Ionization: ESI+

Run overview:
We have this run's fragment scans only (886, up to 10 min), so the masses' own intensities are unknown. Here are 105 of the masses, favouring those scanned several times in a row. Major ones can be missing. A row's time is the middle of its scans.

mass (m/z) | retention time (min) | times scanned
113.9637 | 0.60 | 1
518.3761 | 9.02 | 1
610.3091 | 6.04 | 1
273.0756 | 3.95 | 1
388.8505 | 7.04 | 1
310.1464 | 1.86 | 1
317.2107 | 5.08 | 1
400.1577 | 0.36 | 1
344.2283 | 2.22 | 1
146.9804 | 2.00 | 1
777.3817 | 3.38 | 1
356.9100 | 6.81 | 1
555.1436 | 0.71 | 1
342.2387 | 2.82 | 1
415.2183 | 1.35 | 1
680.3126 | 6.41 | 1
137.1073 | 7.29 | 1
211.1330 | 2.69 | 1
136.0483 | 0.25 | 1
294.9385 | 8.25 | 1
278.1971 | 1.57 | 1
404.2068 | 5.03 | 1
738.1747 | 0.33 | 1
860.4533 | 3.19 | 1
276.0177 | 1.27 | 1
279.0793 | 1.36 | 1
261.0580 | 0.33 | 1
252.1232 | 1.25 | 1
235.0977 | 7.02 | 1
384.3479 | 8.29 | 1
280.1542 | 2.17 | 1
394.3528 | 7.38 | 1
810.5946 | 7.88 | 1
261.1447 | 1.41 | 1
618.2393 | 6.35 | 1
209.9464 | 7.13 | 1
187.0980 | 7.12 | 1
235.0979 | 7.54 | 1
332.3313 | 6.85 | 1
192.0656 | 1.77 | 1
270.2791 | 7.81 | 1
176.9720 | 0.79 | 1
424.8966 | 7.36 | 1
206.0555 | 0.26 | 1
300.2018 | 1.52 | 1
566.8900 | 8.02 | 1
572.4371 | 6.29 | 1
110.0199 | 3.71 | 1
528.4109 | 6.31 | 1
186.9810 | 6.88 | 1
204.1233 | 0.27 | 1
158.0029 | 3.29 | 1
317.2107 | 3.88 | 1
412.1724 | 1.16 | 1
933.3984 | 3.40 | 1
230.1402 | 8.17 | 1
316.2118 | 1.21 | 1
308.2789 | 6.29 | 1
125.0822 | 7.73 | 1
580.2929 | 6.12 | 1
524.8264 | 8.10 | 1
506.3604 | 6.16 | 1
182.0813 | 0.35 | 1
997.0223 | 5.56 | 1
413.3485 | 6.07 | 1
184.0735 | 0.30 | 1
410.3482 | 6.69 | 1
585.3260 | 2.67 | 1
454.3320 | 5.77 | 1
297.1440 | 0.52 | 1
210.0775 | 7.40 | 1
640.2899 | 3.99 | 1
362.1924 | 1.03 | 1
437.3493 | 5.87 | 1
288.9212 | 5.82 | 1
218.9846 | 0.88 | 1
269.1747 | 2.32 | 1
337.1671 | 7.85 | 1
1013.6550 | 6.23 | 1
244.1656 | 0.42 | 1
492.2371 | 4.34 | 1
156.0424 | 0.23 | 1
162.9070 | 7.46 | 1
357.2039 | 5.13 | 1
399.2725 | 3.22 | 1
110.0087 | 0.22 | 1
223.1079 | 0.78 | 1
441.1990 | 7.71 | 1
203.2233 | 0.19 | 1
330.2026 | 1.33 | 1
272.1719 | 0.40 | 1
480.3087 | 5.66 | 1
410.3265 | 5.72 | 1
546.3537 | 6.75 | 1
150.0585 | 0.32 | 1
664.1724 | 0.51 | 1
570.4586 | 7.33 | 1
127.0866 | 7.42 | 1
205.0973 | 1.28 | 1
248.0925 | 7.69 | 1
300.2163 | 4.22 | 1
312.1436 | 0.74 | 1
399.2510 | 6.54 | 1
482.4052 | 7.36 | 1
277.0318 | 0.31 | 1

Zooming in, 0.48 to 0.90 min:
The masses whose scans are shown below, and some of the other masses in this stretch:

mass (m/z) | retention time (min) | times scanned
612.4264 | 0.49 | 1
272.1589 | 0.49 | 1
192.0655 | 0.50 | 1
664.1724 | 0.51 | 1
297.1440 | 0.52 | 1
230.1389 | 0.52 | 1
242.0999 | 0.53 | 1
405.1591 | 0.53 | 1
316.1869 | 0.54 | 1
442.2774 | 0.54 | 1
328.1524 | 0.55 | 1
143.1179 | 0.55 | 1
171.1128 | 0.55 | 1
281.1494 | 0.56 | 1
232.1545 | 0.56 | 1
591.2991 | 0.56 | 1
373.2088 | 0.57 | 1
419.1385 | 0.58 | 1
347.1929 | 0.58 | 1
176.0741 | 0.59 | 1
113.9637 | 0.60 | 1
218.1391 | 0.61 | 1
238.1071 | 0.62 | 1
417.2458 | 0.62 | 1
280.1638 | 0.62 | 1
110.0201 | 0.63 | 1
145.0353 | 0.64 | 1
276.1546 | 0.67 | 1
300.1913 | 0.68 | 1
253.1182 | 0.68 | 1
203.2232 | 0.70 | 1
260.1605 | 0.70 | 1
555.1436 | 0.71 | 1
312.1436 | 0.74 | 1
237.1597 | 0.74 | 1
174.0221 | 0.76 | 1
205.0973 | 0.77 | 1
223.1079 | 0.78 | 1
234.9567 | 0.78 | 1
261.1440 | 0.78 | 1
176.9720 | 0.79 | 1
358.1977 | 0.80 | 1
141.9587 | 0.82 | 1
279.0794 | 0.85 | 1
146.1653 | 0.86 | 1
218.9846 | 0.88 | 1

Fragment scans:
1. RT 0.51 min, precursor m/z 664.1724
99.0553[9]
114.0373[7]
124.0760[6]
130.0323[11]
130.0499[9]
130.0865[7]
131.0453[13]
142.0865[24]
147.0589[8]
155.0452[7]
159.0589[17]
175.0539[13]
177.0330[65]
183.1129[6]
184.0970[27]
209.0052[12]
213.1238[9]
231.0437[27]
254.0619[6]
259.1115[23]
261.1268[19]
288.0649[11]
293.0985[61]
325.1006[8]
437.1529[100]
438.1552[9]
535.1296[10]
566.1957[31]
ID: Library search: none. No confident formula. Mass differences fit H3PO4 to 566.1957. Small ions: 155.0452 C6H7N2O3+, 142.0865 C7H12NO2+, 130.0865 C6H12NO2+, 130.0499 C5H8NO3+, 124.0760 C7H10NO+, 99.0553 C4H7N2O+.

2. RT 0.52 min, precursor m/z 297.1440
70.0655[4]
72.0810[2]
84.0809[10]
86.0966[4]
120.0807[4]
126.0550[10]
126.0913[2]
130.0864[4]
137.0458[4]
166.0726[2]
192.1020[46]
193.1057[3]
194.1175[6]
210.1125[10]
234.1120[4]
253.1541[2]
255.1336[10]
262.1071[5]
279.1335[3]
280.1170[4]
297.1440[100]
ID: C14H21N2O5+; most likely C14H20N2O5 as [M+H]+. No structure assigned. Confidence 0.83.
Fragment ions: 70.0655 C4H8N+; 72.0810 C4H10N+; 84.0809 C5H10N+; 86.0966 C5H12N+; 120.0807 C8H10N+; 126.0550 C6H8NO2+; 126.0913 C7H12NO+; 130.0864 C6H12NO2+; 192.1020 C11H14NO2+; 194.1175 C11H16NO2+; 210.1125 C11H16NO3+ (loss of C3H5NO2); 234.1120 C13H16NO3+ (loss of CH5NO2); 253.1541 C13H21N2O3+ (loss of CO2); 255.1336 C12H19N2O4+ (loss of C2H2O); 262.1071 C14H16NO4+ (loss of H2O + NH3); 279.1335 C14H19N2O4+ (loss of H2O); 297.1440 precursor
Ranked candidates for C14H20N2O5 [M+H]+: CC(=O)NC(CCCCn1cc(O)c(=O)cc1C)C(=O)O (in silico): 10%; CC(=O)NC(CCCCn1ccc(=O)c(O)c1C)C(=O)O (in silico): 5%; CC(=O)NC(CCCCNCC(=O)c1ccco1)C(=O)O (in silico): 3%; not listed: 82%

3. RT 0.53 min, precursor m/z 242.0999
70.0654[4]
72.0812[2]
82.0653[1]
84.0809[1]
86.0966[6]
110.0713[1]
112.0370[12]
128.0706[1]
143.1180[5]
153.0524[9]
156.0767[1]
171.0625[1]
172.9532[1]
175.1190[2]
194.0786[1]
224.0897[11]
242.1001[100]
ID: Likely pantothenic acid, CC(C)(CO)C(O)C(=O)NCCC(=O)O (C9H17NO5, [M+Na]+). Confidence 0.80.
Fragment ions: 70.0654 C4H8N+; 72.0812 C4H10N+; 82.0653 C5H8N+; 84.0809 C5H10N+; 86.0966 C5H12N+; 112.0370 C3H7NNaO2+; 128.0706 C6H10NO2+; 153.0524 C6H10NaO3+ (loss of C3H7NO2); 171.0625 C6H12NaO4+ (loss of C3H5NO); 194.0786 C8H13NNaO3+ (loss of CH4O2); 224.0897 C9H15NNaO4+ (loss of H2O); 242.1001 precursor
Ranked candidates for C9H17NO5 [M+Na]+: pantothenic acid, CC(C)(CO)C(O)C(=O)NCCC(=O)O: 80%; not listed: 20%

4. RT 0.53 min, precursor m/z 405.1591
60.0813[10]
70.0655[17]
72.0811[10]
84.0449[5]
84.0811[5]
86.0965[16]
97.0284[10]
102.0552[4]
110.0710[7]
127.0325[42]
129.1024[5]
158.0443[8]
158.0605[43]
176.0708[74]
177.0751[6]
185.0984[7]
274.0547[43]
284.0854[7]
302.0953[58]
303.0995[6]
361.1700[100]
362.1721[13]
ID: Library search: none. Formula candidates: C19H25N4O4S+, score 0.51. The first would be C19H24N4O4S as [M+H]+. Assuming C19H25N4O4S+: assigned ions: 361.1700 C18H25N4O2S+, 302.0953 C15H16N3O2S+, 284.0854 C15H14N3OS+, 176.0708 C10H10NO2+, 158.0605 C10H8NO+, 158.0443 C6H8NO4+, 129.1024 C6H13N2O+, 127.0325 C5H7N2S+, 110.0710 C5H8N3+, 102.0552 C4H8NO2+, 97.0284 C5H5O2+, 86.0965 C5H12N+, 84.0811 C5H10N+, 84.0449 C4H6NO+, 72.0811 C4H10N+, 70.0655 C4H8N+, 60.0813 C3H10N+. Mass differences fit CO2 to 361.1700.

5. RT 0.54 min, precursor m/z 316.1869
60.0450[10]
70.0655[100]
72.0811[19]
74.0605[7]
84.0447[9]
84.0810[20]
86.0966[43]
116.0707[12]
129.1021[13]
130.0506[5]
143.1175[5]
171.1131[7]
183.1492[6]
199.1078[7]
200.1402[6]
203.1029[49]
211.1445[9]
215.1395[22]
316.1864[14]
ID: [M+H]+ of C14H25N3O5; a weak lead is Ile-Pro-Ser, CCC(C)C(N)C(=O)N1CCCC1C(=O)NC(CO)C(=O)O or something close to it. Confidence 0.51. Likely class: Polypeptides.
Fragment ions: 60.0450 C2H6NO+; 70.0655 C4H8N+; 72.0811 C4H10N+; 74.0605 C3H8NO+; 84.0447 C4H6NO+; 84.0810 C5H10N+; 86.0966 C5H12N+; 116.0707 C5H10NO2+; 129.1021 C6H13N2O+; 130.0506 C5H8NO3+; 143.1175 C7H15N2O+; 171.1131 C8H15N2O2+; 183.1492 C10H19N2O+; 199.1078 C9H15N2O3+; 200.1402 C9H18N3O2+; 203.1029 C8H15N2O4+; 211.1445 C11H19N2O2+; 215.1395 C10H19N2O3+; 316.1864 precursor

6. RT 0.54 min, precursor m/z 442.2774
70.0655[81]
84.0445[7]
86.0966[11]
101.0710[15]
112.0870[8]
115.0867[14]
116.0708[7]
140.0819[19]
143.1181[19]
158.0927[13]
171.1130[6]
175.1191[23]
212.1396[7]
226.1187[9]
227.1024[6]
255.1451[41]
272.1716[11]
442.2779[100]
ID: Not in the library, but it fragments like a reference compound (CCC(C)C(N)C(=O)N1CCCC1C(=O)NC(CCCN=C(N)N)C(=O)O) offset by +57.0215 = +C2H3NO. (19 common, 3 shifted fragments) Likely C19H35N7O5, observed as [M+H]+. The formula is firmer than the structure.
Fragment ions: 70.0655 C4H8N+; 84.0445 C4H6NO+; 86.0966 C5H12N+; 112.0870 C5H10N3+; 115.0867 C5H11N2O+; 116.0708 C5H10NO2+; 140.0819 C6H10N3O+; 143.1181 C7H15N2O+; 158.0927 C6H12N3O2+; 175.1191 C6H15N4O2+; 212.1396 C10H18N3O2+; 226.1187 C10H16N3O3+; 255.1451 C11H19N4O3+; 272.1716 C11H22N5O3+; 442.2779 precursor

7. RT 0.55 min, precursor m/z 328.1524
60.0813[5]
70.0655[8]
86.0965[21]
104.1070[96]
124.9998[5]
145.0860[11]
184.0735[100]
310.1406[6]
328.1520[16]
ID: A weak lead: LPC 4:0, C12H26NO7P, [M+H]+. Confidence 0.62.
Fragment ions: 60.0813 C3H10N+; 70.0655 C4H8N+; 86.0965 C5H12N+; 104.1070 C5H14NO+; 124.9998 C2H6O4P+; 145.0860 C7H13O3+; 184.0735 C5H15NO4P+; 310.1406 C12H25NO6P+ (loss of H2O); 328.1520 precursor

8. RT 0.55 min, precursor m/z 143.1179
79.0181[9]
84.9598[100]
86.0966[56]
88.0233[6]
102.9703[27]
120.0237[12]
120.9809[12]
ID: Ion formula C7H15N2O+; adduct and structure open. May be an in-source fragment. Some main peaks are unassigned, so the spectrum may be mixed.

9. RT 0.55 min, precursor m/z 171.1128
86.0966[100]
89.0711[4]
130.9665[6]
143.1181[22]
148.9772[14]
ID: Ion formula C8H15N2O2+; adduct and structure open. Confidence 1.00.
Fragment ions: 86.0966 C5H12N+ (loss of C3H3NO2); 89.0711 C3H9N2O+ (loss of C5H6O); 143.1181 C7H15N2O+ (loss of CO)
Ranked candidates for C8H14N2O2 [M+H]+: 2-methyl-5-propan-2-yl-2,5-dihydropyrazine-3,6-diol, CC1N=C(O)C(C(C)C)N=C1O: 12%; 3-(2-methylpropyl)piperazine-2,5-dione, CC(C)CC1NC(=O)CNC1=O: 4%; not listed: 84%

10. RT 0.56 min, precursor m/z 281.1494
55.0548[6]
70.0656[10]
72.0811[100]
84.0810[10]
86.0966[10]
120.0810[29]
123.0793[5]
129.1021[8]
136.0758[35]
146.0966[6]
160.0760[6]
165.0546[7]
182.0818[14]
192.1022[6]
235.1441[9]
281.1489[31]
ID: C14H21N2O4+; most likely C14H20N2O4 as [M+H]+. No structure assigned. Confidence 0.96.
Fragment ions: 55.0548 C4H7+; 70.0656 C4H8N+; 72.0811 C4H10N+; 84.0810 C5H10N+; 86.0966 C5H12N+; 120.0810 C8H10N+; 129.1021 C6H13N2O+; 136.0758 C8H10NO+; 146.0966 C10H12N+; 160.0760 C10H10NO+; 165.0546 C9H9O3+; 182.0818 C9H12NO3+ (loss of C5H9NO); 192.1022 C11H14NO2+ (loss of C3H7NO2); 235.1441 C13H19N2O2+ (loss of CH2O2); 281.1489 precursor
Ranked candidates for C14H20N2O4 [M+H]+: Val-Tyr, CC(C)C(N)C(=O)NC(Cc1ccc(O)cc1)C(=O)O: 17%; Tyrosyl-Valine, CC(C)C(NC(=O)C(N)Cc1ccc(O)cc1)C(=O)O: 4%; not listed: 79%

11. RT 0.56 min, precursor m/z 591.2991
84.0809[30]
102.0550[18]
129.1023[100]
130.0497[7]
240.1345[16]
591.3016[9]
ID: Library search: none. Formula candidates: C24H43N6O11+, score 0.40. Small ions: 130.0497 C5H8NO3+, 129.1023 C6H13N2O+, 102.0550 C4H8NO2+, 84.0809 C5H10N+. Often a marker: 84.0809 (lysine or pipecolate immonium); isomers are possible.

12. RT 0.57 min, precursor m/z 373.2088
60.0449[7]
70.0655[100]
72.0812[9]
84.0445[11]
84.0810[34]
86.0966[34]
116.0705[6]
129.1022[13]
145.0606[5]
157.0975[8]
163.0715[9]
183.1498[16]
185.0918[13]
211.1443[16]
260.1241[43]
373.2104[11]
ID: C16H29N4O6+; most likely C16H28N4O6 as [M+H]+. No structure assigned. Confidence 0.92.
Fragment ions: 60.0449 C2H6NO+; 70.0655 C4H8N+; 72.0812 C4H10N+; 84.0445 C4H6NO+; 84.0810 C5H10N+; 86.0966 C5H12N+; 116.0705 C5H10NO2+; 129.1022 C6H13N2O+; 145.0606 C5H9N2O3+; 157.0975 C7H13N2O2+; 163.0715 C5H11N2O4+; 183.1498 C10H19N2O+; 185.0918 C8H13N2O3+; 211.1443 C11H19N2O2+; 260.1241 C10H18N3O5+; 373.2104 precursor
Ranked candidates for C16H28N4O6 [M+H]+: CCC(C)C(NC(=O)C1CCCN1)C(=O)NCC(=O)NC(CO)C(=O)O (in silico): 11%; CC(C)CC(NC(=O)C1CCCN1)C(=O)NCC(=O)NC(CO)C(=O)O (in silico): 3%; not listed: 86%

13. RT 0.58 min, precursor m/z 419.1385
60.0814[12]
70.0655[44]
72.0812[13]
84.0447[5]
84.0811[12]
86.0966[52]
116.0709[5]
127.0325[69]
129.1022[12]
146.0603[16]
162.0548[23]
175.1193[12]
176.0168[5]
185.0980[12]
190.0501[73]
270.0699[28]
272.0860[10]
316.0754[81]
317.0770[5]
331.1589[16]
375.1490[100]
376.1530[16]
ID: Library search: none. Formula candidates: C19H23N4O5S+, score 0.63. The first would be C19H22N4O5S as [M+H]+. Assuming C19H23N4O5S+: peaks explained: 375.1490 C18H23N4O3S+, 331.1589 C17H23N4OS+, 316.0754 C15H14N3O3S+, 272.0860 C14H14N3OS+, 270.0699 C14H12N3OS+, 190.0501 C10H8NO3+, 176.0168 C9H6NOS+, 175.1193 C6H15N4O2+, 162.0548 C9H8NO2+, 146.0603 C9H8NO+, 129.1022 C6H13N2O+, 127.0325 C5H7N2S+, 116.0709 C5H10NO2+, 86.0966 C5H12N+, 84.0811 C5H10N+, 84.0447 C4H6NO+, 72.0812 C4H10N+, 70.0655 C4H8N+, 60.0814 C3H10N+. Mass differences fit CO2 to 375.1490.

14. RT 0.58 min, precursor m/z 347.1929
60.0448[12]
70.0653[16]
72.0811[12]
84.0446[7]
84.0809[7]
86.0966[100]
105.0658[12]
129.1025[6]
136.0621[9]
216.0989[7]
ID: C14H27N4O6+; most likely C14H26N4O6 as [M+H]+. No structure assigned. Confidence 0.97.
Fragment ions: 60.0448 C2H6NO+; 70.0653 C4H8N+; 72.0811 C4H10N+; 84.0446 C4H6NO+; 84.0809 C5H10N+; 86.0966 C5H12N+; 105.0658 C3H9N2O2+; 129.1025 C6H13N2O+; 216.0989 C8H14N3O4+

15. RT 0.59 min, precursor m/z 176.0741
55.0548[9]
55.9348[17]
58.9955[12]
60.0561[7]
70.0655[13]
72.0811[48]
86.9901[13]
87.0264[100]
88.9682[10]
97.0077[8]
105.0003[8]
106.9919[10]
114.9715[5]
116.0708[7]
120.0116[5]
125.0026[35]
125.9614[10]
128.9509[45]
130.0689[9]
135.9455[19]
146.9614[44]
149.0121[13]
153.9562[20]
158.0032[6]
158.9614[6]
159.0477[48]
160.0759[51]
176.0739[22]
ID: C7H14NO2S+; most likely C7H13NO2S as [M+H]+. No structure assigned.

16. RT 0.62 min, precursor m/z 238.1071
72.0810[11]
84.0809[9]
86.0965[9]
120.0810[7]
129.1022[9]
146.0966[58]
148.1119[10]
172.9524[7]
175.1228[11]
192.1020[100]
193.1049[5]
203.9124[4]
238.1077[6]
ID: C12H16NO4+; most likely C12H15NO4 as [M+H]+. No structure assigned. Confidence 0.95. Likely class: Carboxylic acids and derivatives.
Fragment ions: 72.0810 C4H10N+; 84.0809 C5H10N+; 86.0965 C5H12N+; 120.0810 C8H10N+; 146.0966 C10H12N+ (loss of C2H4O4); 148.1119 C10H14N+ (loss of C2H2O4); 192.1020 C11H14NO2+ (loss of CH2O2); 238.1077 precursor

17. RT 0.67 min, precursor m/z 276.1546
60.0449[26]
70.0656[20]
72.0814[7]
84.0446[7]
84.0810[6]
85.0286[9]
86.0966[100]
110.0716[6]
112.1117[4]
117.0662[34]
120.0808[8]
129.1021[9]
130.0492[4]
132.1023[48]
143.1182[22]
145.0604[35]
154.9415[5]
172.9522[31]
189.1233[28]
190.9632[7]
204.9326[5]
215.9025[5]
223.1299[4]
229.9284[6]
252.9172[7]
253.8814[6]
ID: C11H22N3O5+; most likely C11H21N3O5 as [M+H]+. No structure assigned. Confidence 0.96. Likely class: Carboxylic acids and derivatives.
Fragment ions: 60.0449 C2H6NO+; 70.0656 C4H8N+; 72.0814 C4H10N+; 84.0446 C4H6NO+; 84.0810 C5H10N+; 85.0286 C4H5O2+; 86.0966 C5H12N+; 110.0716 C5H8N3+; 112.1117 C7H14N+; 117.0662 C4H9N2O2+; 120.0808 C8H10N+; 129.1021 C6H13N2O+; 130.0492 C5H8NO3+; 132.1023 C6H14NO2+; 143.1182 C7H15N2O+; 145.0604 C5H9N2O3+; 189.1233 C8H17N2O3+ (loss of C3H5NO2); 223.1299 C8H19N2O5+ (loss of C3H3N)
Ranked candidates for C11H21N3O5 [M+H]+: Ser-Gly-Leu, CC(C)CC(NC(=O)CNC(=O)C(N)CO)C(=O)O: 45%; Ser-Gly-Ile, CCC(C)C(NC(=O)CNC(=O)C(N)CO)C(=O)O: 5%; not listed: 50%

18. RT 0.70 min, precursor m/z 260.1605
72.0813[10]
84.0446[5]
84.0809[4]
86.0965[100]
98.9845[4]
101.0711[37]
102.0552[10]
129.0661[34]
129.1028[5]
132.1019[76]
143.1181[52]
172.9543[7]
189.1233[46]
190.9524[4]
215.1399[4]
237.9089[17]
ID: C11H22N3O4+; most likely C11H21N3O4 as [M+H]+. No structure assigned. Confidence 0.98. Likely class: Polypeptides.
Fragment ions: 72.0813 C4H10N+; 84.0446 C4H6NO+; 84.0809 C5H10N+; 86.0965 C5H12N+; 101.0711 C4H9N2O+; 102.0552 C4H8NO2+; 129.0661 C5H9N2O2+; 129.1028 C6H13N2O+; 132.1019 C6H14NO2+; 143.1181 C7H15N2O+; 189.1233 C8H17N2O3+ (loss of C3H5NO); 215.1399 C10H19N2O3+ (loss of CH3NO)
Ranked candidates for C11H21N3O4 [M+H]+: Ala-Gly-Leu, CC(C)CC(NC(=O)CNC(=O)C(C)N)C(=O)O: 45%; Ala-Gly-Ile, CCC(C)C(NC(=O)CNC(=O)C(C)N)C(=O)O: 7%; not listed: 48%

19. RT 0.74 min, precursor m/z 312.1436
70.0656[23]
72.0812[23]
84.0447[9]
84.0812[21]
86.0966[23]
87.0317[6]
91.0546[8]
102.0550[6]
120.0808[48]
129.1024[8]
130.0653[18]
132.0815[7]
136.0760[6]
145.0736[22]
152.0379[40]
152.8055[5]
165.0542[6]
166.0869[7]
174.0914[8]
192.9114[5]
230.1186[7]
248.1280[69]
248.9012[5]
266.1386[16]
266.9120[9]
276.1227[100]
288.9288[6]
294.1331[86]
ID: Ion C15H22NO6+; neutral C15H21NO6, RDBE 6; structure open.
Fragment ions: 70.0656 C4H8N+; 72.0812 C4H10N+; 84.0447 C4H6NO+; 84.0812 C5H10N+; 86.0966 C5H12N+; 91.0546 C7H7+; 102.0550 C4H8NO2+; 120.0808 C8H10N+; 130.0653 C9H8N+; 132.0815 C9H10N+; 136.0760 C8H10NO+; 165.0542 C9H9O3+; 166.0869 C9H12NO2+; 174.0914 C11H12NO+; 230.1186 C14H16NO2+; 248.1280 C14H18NO3+ (loss of CH2O2 + H2O); 266.1386 C14H20NO4+ (loss of CH2O2); 276.1227 C15H18NO4+ (loss of 2 H2O); 294.1331 C15H20NO5+ (loss of H2O)

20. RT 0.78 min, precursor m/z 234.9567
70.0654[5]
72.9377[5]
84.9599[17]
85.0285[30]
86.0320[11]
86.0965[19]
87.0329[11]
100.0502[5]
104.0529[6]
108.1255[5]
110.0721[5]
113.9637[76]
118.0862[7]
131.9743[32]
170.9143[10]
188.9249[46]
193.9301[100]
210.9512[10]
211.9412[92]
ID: Reads as inorganic or metal-containing ion. Confidence 0.80.

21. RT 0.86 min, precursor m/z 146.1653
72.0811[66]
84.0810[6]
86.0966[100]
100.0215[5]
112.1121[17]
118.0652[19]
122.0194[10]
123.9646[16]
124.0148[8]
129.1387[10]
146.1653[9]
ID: C7H20N3+; most likely C7H19N3 as [M+H]+. No structure assigned. Confidence 0.97. Likely class: Organonitrogen compounds.
Fragment ions: 72.0811 C4H10N+ (loss of C3H10N2); 86.0966 C5H12N+ (loss of C2H8N2); 129.1387 C7H17N2+ (loss of NH3); 146.1653 precursor

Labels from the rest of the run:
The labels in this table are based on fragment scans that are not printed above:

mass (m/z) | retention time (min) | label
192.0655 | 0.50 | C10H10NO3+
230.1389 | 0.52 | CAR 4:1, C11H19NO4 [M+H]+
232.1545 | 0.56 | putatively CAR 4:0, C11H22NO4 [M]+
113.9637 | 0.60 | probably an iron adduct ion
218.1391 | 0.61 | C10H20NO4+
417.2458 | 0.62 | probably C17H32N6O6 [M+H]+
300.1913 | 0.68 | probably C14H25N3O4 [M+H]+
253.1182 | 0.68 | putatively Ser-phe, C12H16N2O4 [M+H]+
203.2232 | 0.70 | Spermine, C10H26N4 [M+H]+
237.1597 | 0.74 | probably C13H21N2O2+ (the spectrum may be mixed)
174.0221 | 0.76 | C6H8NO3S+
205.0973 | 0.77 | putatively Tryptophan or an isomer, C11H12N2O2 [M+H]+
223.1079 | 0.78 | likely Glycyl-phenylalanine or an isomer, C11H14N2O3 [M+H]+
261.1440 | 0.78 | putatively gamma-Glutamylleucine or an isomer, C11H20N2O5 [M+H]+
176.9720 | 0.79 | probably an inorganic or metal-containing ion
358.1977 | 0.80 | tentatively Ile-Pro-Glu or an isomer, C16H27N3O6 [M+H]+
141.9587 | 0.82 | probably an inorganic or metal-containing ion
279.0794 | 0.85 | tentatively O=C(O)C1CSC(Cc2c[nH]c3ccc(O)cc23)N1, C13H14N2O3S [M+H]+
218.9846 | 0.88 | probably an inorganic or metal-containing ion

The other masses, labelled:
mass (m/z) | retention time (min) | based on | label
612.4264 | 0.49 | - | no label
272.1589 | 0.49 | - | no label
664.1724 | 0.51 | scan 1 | no label
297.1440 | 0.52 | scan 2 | probably C14H20N2O5 [M+H]+
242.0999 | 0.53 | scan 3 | likely pantothenic acid, C9H17NO5 [M+Na]+
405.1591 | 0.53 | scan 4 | no label
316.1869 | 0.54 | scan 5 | tentatively Ile-Pro-Ser or an isomer, C14H25N3O5 [M+H]+
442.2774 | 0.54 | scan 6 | probably C19H35N7O5 [M+H]+
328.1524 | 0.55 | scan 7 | tentatively LPC 4:0, C12H26NO7P [M+H]+
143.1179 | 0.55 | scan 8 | probably C7H15N2O+ (the spectrum may be mixed)
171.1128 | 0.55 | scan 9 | C8H15N2O2+
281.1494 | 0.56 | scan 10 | probably C14H20N2O4 [M+H]+
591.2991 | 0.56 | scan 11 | no label
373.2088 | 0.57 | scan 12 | probably C16H28N4O6 [M+H]+
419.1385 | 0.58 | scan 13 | no label
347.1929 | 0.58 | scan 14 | probably C14H26N4O6 [M+H]+
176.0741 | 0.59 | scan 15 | probably C7H13NO2S [M+H]+
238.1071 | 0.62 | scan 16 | probably C12H15NO4 [M+H]+
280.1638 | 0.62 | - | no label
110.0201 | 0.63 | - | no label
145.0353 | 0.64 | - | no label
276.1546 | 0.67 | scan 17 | probably C11H21N3O5 [M+H]+
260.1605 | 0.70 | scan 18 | probably C11H21N3O4 [M+H]+
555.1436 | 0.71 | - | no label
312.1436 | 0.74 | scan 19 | C15H22NO6+
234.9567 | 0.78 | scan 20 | probably an inorganic or metal-containing ion
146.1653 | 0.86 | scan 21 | probably C7H19N3 [M+H]+